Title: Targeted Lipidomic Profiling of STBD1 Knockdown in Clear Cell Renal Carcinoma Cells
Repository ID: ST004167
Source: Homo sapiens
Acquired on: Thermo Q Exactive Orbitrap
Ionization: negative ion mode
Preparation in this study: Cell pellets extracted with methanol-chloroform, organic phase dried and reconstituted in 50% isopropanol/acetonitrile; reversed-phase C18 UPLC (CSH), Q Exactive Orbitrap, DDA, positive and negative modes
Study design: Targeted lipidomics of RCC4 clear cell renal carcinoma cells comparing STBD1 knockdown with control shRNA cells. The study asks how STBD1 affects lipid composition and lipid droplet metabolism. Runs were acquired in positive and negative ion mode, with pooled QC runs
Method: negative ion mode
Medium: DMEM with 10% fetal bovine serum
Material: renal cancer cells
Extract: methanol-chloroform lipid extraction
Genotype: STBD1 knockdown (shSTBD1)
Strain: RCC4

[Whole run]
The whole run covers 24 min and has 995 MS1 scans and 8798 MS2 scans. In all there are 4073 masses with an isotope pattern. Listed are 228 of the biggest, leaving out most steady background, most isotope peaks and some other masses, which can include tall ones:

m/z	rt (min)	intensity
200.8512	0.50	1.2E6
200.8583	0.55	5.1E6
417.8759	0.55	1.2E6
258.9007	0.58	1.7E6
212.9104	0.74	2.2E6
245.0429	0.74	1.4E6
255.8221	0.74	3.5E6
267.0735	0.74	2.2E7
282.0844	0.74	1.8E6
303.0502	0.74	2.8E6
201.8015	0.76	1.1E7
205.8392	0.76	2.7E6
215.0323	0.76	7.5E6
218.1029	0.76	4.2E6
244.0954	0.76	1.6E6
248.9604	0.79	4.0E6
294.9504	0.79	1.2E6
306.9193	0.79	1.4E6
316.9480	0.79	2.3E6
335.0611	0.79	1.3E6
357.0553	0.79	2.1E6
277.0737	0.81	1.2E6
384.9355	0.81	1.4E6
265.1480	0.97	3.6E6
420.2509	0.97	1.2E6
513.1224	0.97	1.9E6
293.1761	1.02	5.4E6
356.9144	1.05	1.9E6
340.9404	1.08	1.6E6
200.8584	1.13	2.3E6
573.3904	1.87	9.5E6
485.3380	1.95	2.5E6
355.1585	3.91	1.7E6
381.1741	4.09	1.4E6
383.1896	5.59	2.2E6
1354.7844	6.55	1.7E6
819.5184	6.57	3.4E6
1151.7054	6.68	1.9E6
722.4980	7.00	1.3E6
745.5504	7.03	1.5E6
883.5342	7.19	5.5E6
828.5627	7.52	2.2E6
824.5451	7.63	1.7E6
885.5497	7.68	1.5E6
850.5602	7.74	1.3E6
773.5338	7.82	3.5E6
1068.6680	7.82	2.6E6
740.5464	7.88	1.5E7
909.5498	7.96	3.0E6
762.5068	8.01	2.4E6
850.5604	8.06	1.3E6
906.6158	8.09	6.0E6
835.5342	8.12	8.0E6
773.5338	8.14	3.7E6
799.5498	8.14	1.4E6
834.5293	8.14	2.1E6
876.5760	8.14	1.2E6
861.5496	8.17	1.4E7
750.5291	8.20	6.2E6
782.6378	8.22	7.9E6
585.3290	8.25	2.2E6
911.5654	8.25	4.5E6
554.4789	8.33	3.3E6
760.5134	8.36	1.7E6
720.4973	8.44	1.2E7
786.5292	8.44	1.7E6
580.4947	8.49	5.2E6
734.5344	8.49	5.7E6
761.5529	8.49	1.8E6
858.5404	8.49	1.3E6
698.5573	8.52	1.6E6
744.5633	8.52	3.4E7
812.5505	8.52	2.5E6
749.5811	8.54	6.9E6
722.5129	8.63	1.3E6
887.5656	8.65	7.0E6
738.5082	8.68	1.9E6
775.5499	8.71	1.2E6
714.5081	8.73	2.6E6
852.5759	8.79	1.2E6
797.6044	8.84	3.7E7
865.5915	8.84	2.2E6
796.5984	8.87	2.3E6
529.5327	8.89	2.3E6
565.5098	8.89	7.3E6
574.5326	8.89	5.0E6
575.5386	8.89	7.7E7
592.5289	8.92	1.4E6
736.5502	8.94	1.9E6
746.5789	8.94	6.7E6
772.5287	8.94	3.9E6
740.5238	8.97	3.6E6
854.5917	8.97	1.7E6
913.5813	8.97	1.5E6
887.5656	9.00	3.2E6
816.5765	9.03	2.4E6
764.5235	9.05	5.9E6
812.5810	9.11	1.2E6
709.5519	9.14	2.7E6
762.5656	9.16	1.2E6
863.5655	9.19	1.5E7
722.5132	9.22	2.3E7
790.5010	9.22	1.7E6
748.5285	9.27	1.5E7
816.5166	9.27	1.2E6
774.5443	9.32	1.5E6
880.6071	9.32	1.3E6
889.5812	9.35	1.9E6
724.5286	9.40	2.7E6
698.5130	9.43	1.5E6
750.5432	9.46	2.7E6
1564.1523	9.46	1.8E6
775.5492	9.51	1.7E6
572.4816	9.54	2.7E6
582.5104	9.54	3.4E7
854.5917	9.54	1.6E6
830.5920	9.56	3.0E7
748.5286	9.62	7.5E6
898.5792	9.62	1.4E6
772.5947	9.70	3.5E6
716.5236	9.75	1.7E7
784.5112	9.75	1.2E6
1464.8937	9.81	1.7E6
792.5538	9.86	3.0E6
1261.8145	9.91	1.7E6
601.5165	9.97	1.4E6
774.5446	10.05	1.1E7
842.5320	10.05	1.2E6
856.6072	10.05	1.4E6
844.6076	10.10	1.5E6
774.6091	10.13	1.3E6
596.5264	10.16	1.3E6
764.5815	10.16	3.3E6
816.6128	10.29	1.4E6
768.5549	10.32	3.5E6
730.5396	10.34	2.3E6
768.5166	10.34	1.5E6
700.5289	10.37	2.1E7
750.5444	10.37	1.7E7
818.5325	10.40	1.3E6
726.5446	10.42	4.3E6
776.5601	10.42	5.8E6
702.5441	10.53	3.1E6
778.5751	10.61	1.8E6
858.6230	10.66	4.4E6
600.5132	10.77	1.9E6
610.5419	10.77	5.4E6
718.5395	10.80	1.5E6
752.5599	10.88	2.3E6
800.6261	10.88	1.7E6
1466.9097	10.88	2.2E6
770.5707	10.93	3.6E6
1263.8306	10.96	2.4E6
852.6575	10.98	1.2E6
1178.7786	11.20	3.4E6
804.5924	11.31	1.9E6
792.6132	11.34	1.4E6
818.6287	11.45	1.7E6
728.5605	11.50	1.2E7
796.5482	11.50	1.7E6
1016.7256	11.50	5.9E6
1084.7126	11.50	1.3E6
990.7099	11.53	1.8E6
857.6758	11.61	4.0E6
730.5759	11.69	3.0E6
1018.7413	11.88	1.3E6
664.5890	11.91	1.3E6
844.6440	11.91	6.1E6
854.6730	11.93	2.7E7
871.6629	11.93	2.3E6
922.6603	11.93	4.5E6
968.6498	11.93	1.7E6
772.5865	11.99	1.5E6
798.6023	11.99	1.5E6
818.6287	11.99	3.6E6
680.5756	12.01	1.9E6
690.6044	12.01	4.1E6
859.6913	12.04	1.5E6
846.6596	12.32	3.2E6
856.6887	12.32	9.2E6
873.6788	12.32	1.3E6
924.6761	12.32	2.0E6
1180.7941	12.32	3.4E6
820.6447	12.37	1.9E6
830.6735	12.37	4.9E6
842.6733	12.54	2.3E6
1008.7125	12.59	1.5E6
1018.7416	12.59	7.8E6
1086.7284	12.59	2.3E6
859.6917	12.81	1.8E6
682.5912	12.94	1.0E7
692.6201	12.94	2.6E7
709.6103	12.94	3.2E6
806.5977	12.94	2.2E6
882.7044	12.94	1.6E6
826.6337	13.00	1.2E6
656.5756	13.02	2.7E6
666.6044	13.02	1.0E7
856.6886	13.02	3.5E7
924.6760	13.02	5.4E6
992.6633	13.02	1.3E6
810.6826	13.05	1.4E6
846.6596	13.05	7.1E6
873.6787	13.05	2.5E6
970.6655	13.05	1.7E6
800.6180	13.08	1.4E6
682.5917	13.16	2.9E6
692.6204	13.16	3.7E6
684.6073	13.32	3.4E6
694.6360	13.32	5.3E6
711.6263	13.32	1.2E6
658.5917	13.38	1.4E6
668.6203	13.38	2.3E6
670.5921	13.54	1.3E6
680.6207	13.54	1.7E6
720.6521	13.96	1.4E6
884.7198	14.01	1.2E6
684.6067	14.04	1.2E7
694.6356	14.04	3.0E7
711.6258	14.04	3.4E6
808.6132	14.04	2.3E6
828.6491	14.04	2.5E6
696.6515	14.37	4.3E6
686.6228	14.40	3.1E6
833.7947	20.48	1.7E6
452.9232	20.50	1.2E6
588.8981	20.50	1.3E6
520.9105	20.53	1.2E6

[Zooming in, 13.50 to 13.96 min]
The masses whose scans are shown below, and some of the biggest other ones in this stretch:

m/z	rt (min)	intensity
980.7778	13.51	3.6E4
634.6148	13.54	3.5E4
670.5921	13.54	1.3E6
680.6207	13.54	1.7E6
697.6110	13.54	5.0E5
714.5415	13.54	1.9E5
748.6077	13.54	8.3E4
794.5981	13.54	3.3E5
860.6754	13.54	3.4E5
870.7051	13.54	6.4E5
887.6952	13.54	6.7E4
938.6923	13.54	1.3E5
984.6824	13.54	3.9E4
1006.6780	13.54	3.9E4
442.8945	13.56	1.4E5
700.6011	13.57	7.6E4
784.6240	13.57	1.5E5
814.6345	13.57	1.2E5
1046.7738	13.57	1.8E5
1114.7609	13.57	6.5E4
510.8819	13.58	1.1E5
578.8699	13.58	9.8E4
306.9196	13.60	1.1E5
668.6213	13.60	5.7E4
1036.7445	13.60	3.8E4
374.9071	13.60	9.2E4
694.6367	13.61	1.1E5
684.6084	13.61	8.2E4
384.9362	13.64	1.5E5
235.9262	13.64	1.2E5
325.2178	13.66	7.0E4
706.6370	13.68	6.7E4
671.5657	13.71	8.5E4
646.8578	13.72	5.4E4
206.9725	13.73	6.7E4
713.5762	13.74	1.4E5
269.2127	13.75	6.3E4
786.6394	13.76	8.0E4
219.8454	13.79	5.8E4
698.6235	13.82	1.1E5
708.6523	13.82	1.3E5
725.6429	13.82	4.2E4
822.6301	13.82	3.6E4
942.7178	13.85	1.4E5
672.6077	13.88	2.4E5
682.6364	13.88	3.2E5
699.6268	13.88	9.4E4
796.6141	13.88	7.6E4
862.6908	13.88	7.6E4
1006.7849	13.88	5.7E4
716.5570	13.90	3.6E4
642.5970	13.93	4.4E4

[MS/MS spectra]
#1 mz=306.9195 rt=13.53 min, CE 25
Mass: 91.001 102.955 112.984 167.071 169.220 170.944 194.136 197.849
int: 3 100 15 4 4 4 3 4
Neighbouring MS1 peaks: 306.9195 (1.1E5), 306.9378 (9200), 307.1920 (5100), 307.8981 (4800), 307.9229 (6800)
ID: Reads as inorganic or metal-containing ion.

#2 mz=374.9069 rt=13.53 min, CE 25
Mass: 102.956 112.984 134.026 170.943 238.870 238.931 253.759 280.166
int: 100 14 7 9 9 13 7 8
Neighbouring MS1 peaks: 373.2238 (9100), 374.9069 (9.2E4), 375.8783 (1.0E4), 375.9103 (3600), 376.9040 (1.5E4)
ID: Probably not a sample metabolite as such: salt cluster ion, C5H5O10ClNa5-. A better scan would help confirm this.

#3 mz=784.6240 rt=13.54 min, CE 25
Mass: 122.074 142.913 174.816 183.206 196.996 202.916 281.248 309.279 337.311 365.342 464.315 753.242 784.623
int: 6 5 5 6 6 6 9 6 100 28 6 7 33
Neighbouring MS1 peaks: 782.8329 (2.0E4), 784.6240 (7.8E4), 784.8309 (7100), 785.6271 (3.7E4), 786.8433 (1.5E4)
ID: Ion C45H87NO7P-, likely [M-H]- of C45H88NO7P; structure open. Class: Glycerophospholipids.
Peaks:
  281.248: C18H33O2-
  309.279: C20H37O2-
  337.311: C22H41O2-
  365.342: C24H45O2-
  464.315: C23H47NO6P-
  784.623: precursor

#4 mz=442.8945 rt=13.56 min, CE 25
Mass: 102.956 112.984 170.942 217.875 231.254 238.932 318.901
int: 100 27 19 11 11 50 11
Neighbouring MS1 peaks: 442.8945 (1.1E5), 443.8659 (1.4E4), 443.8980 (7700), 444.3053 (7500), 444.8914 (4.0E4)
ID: Reads as inorganic or metal-containing ion.

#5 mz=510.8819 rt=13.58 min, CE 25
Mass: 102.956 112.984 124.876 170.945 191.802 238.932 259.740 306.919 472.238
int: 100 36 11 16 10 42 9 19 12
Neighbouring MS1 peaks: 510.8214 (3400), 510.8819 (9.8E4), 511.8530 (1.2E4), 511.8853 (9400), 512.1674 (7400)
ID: Reads as inorganic or metal-containing ion.

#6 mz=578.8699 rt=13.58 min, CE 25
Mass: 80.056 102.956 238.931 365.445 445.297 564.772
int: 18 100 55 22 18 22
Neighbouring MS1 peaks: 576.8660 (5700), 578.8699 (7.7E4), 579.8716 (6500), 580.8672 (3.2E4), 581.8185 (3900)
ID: Reads as inorganic or metal-containing ion.

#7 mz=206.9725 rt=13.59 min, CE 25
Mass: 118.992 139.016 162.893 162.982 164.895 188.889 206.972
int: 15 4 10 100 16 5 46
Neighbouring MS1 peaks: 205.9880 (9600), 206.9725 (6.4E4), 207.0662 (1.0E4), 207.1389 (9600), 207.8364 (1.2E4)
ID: Reads as inorganic or metal-containing ion.

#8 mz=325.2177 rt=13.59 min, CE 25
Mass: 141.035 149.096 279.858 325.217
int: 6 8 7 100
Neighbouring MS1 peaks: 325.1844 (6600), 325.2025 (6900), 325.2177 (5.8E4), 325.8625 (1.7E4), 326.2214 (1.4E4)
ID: Tentative composition C22H29O2-. A better scan would help confirm this.

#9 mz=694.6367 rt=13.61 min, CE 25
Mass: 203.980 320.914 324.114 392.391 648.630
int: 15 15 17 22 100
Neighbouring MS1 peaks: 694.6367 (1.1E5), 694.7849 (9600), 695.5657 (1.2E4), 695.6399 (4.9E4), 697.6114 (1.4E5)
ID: Tentative composition C43H84NO5-.
Peaks:
  648.630: C42H82NO3- (loss of CH2O2)

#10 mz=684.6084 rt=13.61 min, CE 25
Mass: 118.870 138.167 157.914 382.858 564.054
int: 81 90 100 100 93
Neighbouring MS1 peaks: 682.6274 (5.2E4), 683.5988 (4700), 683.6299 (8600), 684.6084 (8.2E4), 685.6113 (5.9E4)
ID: Reads as inorganic or metal-containing ion.

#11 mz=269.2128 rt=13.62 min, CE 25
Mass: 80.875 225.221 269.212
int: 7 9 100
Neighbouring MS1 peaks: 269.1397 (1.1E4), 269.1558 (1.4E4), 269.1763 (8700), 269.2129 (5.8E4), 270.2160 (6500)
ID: Tentative composition C16H29O3-. A better scan would help confirm this.

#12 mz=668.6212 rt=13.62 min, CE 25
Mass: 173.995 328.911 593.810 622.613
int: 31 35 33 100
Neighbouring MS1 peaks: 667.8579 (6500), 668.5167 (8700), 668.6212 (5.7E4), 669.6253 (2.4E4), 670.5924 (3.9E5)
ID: Composition C41H82NO5-; not identified further. A better scan would help confirm this.
Peaks:
  622.613: C40H80NO3- (loss of CH2O2)

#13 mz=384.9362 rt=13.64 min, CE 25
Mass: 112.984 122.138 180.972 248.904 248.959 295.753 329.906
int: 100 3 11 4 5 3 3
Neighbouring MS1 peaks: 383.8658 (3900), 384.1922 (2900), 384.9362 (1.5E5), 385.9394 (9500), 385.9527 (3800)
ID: Probably not a sample metabolite as such: salt cluster ion, C6O6F9Na2-.

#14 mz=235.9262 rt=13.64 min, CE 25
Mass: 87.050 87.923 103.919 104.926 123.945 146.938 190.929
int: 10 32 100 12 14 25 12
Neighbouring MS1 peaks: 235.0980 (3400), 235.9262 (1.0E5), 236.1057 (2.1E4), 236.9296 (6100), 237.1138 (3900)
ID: Reads as inorganic or metal-containing ion.

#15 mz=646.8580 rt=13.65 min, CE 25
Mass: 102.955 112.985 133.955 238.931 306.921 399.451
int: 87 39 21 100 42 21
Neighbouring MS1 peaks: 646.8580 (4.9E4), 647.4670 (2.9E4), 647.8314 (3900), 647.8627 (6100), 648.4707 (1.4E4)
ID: Reads as inorganic or metal-containing ion.

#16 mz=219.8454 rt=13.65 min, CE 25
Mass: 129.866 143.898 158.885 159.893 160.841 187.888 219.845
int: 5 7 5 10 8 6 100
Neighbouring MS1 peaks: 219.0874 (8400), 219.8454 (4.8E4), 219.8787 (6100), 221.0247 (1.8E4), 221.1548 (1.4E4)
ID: Reads as inorganic or metal-containing ion.

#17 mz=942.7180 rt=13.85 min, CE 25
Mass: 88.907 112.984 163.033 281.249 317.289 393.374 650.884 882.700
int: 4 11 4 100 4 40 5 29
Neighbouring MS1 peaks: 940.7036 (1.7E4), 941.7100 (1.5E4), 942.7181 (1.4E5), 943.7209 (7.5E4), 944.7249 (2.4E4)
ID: The fragments point to phosphatidylcholine: PC 18:1_26:1, C52H100NO8P, [M+HCOO]-. Chain lengths come from the fragments; sn-positions and double-bond positions are open.
Peaks:
  281.249: C18H33O2-
  393.374: C26H49O2-

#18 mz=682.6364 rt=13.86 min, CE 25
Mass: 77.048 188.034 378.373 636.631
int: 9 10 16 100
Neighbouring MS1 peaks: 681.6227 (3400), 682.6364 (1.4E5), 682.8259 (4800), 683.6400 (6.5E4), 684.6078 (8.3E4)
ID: Composition C42H84NO5-; not identified further.
Peaks:
  378.373: C25H48NO-
  636.631: C41H82NO3- (loss of CH2O2)

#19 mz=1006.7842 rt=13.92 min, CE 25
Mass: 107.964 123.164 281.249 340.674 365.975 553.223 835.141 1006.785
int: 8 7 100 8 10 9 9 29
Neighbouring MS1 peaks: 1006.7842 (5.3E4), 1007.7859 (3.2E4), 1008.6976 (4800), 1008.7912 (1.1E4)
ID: Ion C59H109NO9P-, likely [M-H]- of C59H110NO9P; structure open.
Structure candidates for C59H110NO9P [M-H]-, most likely first:
  CCCCCCCCC=CCCCCCCCC(=O)NCCOP(=O)(O)OCC(COC(=O)CCCCCCCC=CCCCCCCCC)OC(=O)CCCCCCCC=CCCCCCCCC: 0.09
  CCCCCCCCC=CCCCCCCCC(=O)OCC(COP(=O)(O)OC(CN)C(=O)CCCCCCCC=CCCCCCCCC)OC(=O)CCCCCCCC=CCCCCCCCC: 0.04
  CCCCCC=CCC=CCCCCCCCC(=O)NCCOP(=O)(O)OCC(COC(=O)CCCCC=CCCCCCCCCCCC)OC(=O)CCCCCCCCCCCCCCCCC: 0.03
  other: 0.84
Peaks:
  281.249: C18H33O2-
  1006.785: precursor

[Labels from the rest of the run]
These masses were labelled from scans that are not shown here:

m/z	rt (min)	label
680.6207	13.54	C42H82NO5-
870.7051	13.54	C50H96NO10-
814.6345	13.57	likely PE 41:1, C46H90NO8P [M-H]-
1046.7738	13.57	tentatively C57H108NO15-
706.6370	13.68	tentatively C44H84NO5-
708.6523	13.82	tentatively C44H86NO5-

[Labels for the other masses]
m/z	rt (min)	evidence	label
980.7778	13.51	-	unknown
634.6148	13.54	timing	probably [M-H]- of the molecule that gives 680.6207 (C41H81NO3)
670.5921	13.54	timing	probably [M+Cl]- of the molecule that gives 680.6207 (C41H81NO3)
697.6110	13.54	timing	probably [M+NO3]- of the molecule that gives 680.6207 (C41H81NO3)
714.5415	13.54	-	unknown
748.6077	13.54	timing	probably [M+HCOO+HCOONa]- of the molecule that gives 680.6207 (C41H81NO3)
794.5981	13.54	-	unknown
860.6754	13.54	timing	probably [M+Cl]- of the molecule that gives 870.7051 (C49H95NO8)
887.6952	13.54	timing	probably [M+NO3]- of the molecule that gives 870.7051 (C49H95NO8)
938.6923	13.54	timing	probably [M+HCOO+HCOONa]- of the molecule that gives 870.7051 (C49H95NO8)
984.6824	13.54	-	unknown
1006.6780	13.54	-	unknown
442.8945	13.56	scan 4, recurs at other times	probably an inorganic or metal-containing ion (perhaps background, or a peak's tail)
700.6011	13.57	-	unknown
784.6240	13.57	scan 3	probably C45H88NO7P [M-H]-
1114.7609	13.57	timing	probably [M+HCOO+HCOONa]- of the molecule that gives 1046.7738 (tentatively C56H107NO13)
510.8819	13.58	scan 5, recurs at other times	probably an inorganic or metal-containing ion (perhaps background, or a peak's tail)
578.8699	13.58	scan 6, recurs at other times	probably an inorganic or metal-containing ion (perhaps background, or a peak's tail)
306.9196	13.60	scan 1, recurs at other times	probably an inorganic or metal-containing ion (perhaps background, or a peak's tail)
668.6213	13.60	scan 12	probably C41H82NO5-
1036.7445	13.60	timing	probably [M+Cl]- of the molecule that gives 1046.7738 (tentatively C56H107NO13)
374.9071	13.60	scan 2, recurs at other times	probably a salt cluster ion (perhaps background, or a peak's tail)
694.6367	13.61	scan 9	tentatively C43H84NO5-
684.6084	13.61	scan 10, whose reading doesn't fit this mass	unknown
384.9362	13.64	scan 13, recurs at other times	probably a salt cluster ion (perhaps background, or a peak's tail)
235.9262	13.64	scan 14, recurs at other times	probably an inorganic or metal-containing ion (perhaps background, or a peak's tail)
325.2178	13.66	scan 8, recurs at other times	tentatively C22H29O2- (perhaps background, or a peak's tail)
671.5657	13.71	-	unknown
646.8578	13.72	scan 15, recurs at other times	probably an inorganic or metal-containing ion (perhaps background, or a peak's tail)
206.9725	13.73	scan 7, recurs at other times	probably an inorganic or metal-containing ion (perhaps background, or a peak's tail)
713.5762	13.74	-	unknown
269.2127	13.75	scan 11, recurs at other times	tentatively C16H29O3- (perhaps background, or a peak's tail)
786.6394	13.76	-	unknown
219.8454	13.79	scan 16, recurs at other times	probably an inorganic or metal-containing ion (perhaps background, or a peak's tail)
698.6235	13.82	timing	probably [M+Cl]- of the molecule that gives 708.6523 (tentatively C43H85NO3)
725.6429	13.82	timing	probably [M+NO3]- of the molecule that gives 708.6523 (tentatively C43H85NO3)
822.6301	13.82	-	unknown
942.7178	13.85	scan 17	PC 18:1_26:1, C52H100NO8P [M+HCOO]-
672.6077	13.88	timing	probably [M+Cl]- of the molecule that gives 682.6364 (C41H83NO3)
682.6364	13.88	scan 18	C42H84NO5-, which with 672.6077 and 699.6268 fits [M+HCOO]- of C41H83NO3
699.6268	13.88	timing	probably [M+NO3]- of the molecule that gives 682.6364 (C41H83NO3)
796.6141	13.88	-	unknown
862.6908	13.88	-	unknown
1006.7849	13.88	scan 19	probably C59H110NO9P [M-H]-
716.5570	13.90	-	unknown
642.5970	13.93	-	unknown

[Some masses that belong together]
- At 13.54 min, 5 masses probably come from one molecule, C41H81NO3: 680.6207 [M+HCOO]-, 634.6148 [M-H]-, 670.5921 [M+Cl]-, 697.6110 [M+NO3]- and 748.6077 [M+HCOO+HCOONa]-.
- At 13.54 min, 4 masses probably come from one molecule, C49H95NO8: 870.7051 [M+HCOO]-, 860.6754 [M+Cl]-, 887.6952 [M+NO3]- and 938.6923 [M+HCOO+HCOONa]-.
- At 13.57 min, 3 masses probably come from one molecule, C56H107NO13: 1046.7738 [M+HCOO]-, 1036.7445 [M+Cl]- and 1114.7609 [M+HCOO+HCOONa]-.
- At 13.82 min, 3 masses probably come from one molecule, C43H85NO3: 708.6523 [M+HCOO]-, 698.6235 [M+Cl]- and 725.6429 [M+NO3]-.
- At 13.88 min, 3 masses probably come from one molecule, C41H83NO3: 682.6364 [M+HCOO]-, 672.6077 [M+Cl]- and 699.6268 [M+NO3]-.